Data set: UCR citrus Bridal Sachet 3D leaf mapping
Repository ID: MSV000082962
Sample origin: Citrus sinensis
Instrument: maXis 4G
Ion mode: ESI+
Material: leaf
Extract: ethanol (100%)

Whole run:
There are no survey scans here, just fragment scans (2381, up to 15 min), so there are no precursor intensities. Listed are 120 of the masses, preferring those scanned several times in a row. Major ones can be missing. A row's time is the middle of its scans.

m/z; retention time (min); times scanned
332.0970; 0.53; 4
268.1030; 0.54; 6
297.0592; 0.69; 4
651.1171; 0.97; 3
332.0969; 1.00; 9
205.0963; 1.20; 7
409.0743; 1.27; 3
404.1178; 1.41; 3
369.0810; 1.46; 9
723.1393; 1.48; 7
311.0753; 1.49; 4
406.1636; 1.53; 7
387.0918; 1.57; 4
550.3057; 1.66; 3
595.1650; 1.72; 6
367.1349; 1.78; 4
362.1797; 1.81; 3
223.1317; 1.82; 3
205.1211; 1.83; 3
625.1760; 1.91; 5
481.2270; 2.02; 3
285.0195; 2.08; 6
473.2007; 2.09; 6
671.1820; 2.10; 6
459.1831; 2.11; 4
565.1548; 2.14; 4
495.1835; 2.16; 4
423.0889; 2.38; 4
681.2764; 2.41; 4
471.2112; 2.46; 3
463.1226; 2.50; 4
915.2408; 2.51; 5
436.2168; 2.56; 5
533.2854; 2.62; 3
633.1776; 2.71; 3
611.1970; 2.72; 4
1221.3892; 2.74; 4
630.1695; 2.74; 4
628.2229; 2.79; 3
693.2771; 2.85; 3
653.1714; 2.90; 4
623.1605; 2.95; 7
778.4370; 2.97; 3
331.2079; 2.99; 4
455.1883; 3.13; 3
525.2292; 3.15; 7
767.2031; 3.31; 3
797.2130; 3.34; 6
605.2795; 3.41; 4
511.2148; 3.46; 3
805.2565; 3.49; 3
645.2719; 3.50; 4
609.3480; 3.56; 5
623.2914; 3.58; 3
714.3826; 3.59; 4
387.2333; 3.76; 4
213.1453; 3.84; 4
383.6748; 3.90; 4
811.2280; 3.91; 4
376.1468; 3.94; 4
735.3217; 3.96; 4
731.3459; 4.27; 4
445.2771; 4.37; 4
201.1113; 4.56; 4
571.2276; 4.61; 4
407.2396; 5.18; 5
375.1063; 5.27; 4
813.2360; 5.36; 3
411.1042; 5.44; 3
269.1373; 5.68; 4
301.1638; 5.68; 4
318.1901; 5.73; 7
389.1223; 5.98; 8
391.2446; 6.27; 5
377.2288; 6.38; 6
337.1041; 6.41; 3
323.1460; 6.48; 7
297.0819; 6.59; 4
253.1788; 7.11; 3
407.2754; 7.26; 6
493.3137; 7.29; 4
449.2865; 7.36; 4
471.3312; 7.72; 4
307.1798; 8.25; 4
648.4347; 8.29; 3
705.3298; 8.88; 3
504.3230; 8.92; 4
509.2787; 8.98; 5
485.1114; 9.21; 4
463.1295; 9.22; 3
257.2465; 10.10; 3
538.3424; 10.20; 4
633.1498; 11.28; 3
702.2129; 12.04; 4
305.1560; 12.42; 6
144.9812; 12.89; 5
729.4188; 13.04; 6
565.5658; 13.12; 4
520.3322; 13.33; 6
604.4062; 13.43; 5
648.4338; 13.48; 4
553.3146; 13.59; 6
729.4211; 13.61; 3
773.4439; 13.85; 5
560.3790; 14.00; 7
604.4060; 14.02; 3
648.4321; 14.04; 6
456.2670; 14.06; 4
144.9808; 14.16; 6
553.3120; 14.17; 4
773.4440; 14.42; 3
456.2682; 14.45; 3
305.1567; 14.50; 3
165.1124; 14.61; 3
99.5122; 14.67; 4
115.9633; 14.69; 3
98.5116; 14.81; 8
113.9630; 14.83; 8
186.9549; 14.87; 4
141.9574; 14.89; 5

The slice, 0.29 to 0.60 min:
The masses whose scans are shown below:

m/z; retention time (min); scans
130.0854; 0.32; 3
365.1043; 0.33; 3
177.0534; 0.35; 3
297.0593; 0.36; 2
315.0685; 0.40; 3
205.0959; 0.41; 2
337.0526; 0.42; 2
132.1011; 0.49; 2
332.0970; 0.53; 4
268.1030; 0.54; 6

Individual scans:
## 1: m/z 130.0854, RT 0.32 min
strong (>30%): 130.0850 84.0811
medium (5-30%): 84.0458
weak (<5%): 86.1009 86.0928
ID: C6H12NO2+; most likely C6H11NO2 as [M+H]+. No structure assigned. (p = 0.88). Likely class: Carboxylic acids and derivatives. This scan alone may not settle the call.
Peak formulas, by exact mass: 84.0811 C5H10N+ (CH2O2 lost); 130.0850 C6H12NO2+ precursor
Chance of each structure for C6H11NO2 [M+H]+: 17% Pipecolic acid, O=C(O)C1CCCCN1; 4% N-Methyl-L-proline, CN1CCCC1C(=O)O; 3% cycloleucine, NC1(C(=O)O)CCCC1; 76% none of these

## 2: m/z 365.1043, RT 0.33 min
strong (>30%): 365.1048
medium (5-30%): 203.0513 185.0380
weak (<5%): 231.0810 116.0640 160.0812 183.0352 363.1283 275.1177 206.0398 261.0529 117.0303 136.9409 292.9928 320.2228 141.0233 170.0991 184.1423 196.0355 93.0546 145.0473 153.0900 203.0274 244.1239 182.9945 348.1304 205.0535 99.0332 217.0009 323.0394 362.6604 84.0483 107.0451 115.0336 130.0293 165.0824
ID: Composition C12H22NaO11+; not identified further. This scan alone may not settle the call. (p = 0.96).
Peak formulas, by exact mass: 93.0546 C3H9O3+; 107.0451 C5H8NaO+; 145.0473 C4H10NaO4+; 153.0900 C9H13O2+; 203.0513 C6H12NaO6+; 231.0810 C8H16NaO6+; 365.1048 C12H22NaO11+ precursor

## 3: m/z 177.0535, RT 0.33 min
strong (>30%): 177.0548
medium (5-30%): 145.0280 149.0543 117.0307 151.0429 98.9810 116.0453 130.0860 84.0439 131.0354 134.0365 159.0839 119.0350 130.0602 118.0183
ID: Composition C10H9O3+; not identified further. This scan alone may not settle the call.

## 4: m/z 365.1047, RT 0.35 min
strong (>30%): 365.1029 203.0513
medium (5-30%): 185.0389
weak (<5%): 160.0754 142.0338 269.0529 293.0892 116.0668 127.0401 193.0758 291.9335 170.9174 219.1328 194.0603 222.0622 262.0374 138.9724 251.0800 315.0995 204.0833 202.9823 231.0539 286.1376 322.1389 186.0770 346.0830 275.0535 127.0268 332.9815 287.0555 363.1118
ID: Composition C12H22NaO11+; not identified further. This scan alone may not settle the call.

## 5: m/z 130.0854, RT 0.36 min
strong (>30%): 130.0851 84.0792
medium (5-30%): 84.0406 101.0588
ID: Composition C6H12NO2+; not identified further. This scan alone may not settle the call. (p = 0.98).
Peak formulas, by exact mass: 84.0792 C5H10N+ (CH2O2 lost); 101.0588 C5H9O2+ (CH3N lost); 130.0851 C6H12NO2+ precursor

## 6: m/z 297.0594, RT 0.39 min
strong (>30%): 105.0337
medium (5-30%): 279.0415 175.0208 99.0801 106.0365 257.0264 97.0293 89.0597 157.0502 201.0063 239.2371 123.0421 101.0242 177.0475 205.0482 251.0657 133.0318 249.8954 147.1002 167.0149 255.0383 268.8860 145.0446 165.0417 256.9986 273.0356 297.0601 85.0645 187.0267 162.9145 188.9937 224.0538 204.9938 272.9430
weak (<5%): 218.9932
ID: By mass alone: 97.0293 C5H5O2+, 89.0597 C4H9O2+. Tentative formulas, best first: C10H13F3N2O3P+, score 0.11. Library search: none.

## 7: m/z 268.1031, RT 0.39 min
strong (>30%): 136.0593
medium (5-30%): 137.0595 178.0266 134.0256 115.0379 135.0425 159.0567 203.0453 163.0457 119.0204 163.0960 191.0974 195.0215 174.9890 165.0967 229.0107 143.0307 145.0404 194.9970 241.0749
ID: Neutral losses: C5H8O4 to 136.0593. Formula: undetermined. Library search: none.

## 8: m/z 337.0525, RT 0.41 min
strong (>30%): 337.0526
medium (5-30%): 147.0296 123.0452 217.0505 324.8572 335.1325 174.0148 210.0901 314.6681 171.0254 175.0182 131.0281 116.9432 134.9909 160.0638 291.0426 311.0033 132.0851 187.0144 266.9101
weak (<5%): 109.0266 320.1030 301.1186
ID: Composition C13H14NaO9+; not identified further. Another ion of the same compound would help confirm this.

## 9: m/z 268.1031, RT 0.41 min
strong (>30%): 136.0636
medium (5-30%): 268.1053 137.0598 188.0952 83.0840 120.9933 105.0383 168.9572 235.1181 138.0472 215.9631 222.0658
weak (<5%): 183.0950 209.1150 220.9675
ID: [M+H]+ of C10H13N5O4; a weak lead is Adenosine, Nc1ncnc2c1ncn2C1OC(CO)C(O)C1O or something close to it. This scan alone may not settle the call. (p = 0.65).
Peak formulas, by exact mass: 83.0840 C6H11+; 268.1053 C10H14N5O4+ precursor
Chance of each structure for C10H13N5O4 [M+H]+: 47% Adenosine, Nc1ncnc2c1ncn2C1OC(CO)C(O)C1O; 3% 5-[(6-aminopurin-9-yl)methyl]oxolane-2,3,4-triol, Nc1ncnc2c1ncn2CC1OC(O)C(O)C1O; 50% none of these

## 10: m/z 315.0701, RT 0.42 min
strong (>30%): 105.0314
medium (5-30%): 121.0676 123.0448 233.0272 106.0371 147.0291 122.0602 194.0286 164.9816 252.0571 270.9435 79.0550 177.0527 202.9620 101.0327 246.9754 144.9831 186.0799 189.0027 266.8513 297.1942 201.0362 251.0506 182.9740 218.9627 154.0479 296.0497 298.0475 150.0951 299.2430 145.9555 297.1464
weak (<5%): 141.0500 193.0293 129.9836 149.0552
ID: Tentative composition C14H11N4O5+. This scan alone may not settle the call. (p = 0.71).
Peak formulas, by exact mass: 79.0550 C6H7+; 101.0327 C3H5N2O2+; 123.0448 C7H7O2+; 298.0475 C14H8N3O5+ (NH3 lost)

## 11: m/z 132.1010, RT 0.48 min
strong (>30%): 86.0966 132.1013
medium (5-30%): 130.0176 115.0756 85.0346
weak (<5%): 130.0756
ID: C6H14NO2+; most likely C6H13NO2 as [M+H]+. No structure assigned. (p = 0.93). Likely class: Carboxylic acids and derivatives.
Peak formulas, by exact mass: 86.0966 C5H12N+ (CH2O2 lost); 115.0756 C6H11O2+ (NH3 lost); 132.1013 C6H14NO2+ precursor

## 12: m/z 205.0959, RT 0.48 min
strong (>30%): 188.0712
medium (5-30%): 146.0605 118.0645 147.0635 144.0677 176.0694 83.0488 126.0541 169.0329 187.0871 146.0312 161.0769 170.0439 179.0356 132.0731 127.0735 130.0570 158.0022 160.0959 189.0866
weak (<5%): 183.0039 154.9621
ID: C11H13N2O2+; most likely C11H12N2O2 as [M+H]+. No structure assigned. (p = 0.73).
Peak formulas, by exact mass: 83.0488 C5H7O+; 118.0645 C8H8N+ (C3H5NO2 lost); 126.0541 C6H8NO2+ (C5H5N lost); 127.0735 C7H11O2+ (C4H2N2 lost); 146.0605 C9H8NO+ (C2H5NO lost); 176.0694 C10H10NO2+ (CH3N lost); 187.0871 C11H11N2O+ (H2O lost); 188.0712 C11H10NO2+ (NH3 lost)

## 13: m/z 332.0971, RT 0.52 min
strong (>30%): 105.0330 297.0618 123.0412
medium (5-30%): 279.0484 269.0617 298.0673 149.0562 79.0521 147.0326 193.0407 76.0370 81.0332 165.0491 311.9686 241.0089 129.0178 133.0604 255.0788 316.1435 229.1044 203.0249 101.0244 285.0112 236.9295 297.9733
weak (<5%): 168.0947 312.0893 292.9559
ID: C13H18NO9+; most likely C13H14O9 as [M+NH4]+. No structure assigned. This scan alone may not settle the call. (p = 0.93).
Peak formulas, by exact mass: 81.0332 C5H5O+; 101.0244 C4H5O3+; 105.0330 C7H5O+; 129.0178 C5H5O4+; 229.1044 C11H17O5+; 279.0484 C13H11O7+ (2 H2O + NH3 lost); 297.0618 C13H13O8+ (H2O + NH3 lost)
Chance of each structure for C13H14O9 [M+NH4]+: 45% 2-benzoyloxy-3,4,5-trihydroxyhexanedioic acid, O=C(OC(C(=O)O)C(O)C(O)C(O)C(=O)O)c1ccccc1; 4% O=C(OC(C(O)C(=O)O)C(O)C(O)C(=O)O)c1ccccc1 (in silico); 51% none of these

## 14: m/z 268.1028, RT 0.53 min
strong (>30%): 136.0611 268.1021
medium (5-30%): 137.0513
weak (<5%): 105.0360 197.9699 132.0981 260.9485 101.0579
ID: Tentative composition C10H14N5O4+. (p = 0.63).
Peak formulas, by exact mass: 136.0611 C5H6N5+; 268.1021 C10H14N5O4+ precursor
Chance of each structure for C10H13N5O4 [M+H]+: 34% Adenosine, Nc1ncnc2c1ncn2C1OC(CO)C(O)C1O; 66% none of these

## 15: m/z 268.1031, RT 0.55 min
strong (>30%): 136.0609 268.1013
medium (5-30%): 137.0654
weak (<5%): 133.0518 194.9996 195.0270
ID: Likely Adenosine, Nc1ncnc2c1ncn2C1OC(CO)C(O)C1O (C10H13N5O4, [M+H]+). (p = 0.78).
Peak formulas, by exact mass: 136.0609 C5H6N5+ protonated adenine; 268.1013 C10H14N5O4+ precursor
Chance of each structure for C10H13N5O4 [M+H]+: 78% Adenosine, Nc1ncnc2c1ncn2C1OC(CO)C(O)C1O; 22% none of these

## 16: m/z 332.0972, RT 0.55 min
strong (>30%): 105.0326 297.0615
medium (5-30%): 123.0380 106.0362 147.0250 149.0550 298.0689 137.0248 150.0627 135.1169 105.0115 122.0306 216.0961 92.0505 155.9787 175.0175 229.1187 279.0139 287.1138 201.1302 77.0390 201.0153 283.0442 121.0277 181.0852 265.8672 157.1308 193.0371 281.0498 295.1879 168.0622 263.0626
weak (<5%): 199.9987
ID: C13H18NO9+; most likely C13H14O9 as [M+NH4]+. No structure assigned. This scan alone may not settle the call. (p = 0.93).
Peak formulas, by exact mass: 77.0390 C6H5+; 105.0326 C7H5O+; 121.0277 C7H5O2+; 135.1169 C10H15+; 181.0852 C10H13O3+; 283.0442 C12H11O8+; 297.0615 C13H13O8+ (H2O + NH3 lost)
Chance of each structure for C13H14O9 [M+NH4]+: 45% 2-benzoyloxy-3,4,5-trihydroxyhexanedioic acid, O=C(OC(C(=O)O)C(O)C(O)C(O)C(=O)O)c1ccccc1; 4% O=C(OC(C(O)C(=O)O)C(O)C(O)C(=O)O)c1ccccc1 (in silico); 51% none of these

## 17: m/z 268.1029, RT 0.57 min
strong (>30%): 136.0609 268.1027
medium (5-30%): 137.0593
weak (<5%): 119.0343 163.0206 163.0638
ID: Likely Adenosine, Nc1ncnc2c1ncn2C1OC(CO)C(O)C1O (C10H13N5O4, [M+H]+). (p = 0.75).
Peak formulas, by exact mass: 136.0609 C5H6N5+ protonated adenine; 268.1027 C10H14N5O4+ precursor
Chance of each structure for C10H13N5O4 [M+H]+: 75% Adenosine, Nc1ncnc2c1ncn2C1OC(CO)C(O)C1O; 25% none of these

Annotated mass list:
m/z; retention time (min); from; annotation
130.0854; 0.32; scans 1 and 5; probably C6H11NO2 [M+H]+
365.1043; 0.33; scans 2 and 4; probably C12H22NaO11+
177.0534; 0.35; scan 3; probably C10H9O3+
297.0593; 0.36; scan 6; unassigned
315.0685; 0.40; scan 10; tentatively C14H11N4O5+
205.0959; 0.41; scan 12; probably C11H12N2O2 [M+H]+
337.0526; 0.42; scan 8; probably C13H14NaO9+
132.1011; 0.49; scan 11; probably C6H13NO2 [M+H]+
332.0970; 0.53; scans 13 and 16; probably C13H14O9 [M+NH4]+
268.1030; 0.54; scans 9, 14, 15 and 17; likely Adenosine, C10H13N5O4 [M+H]+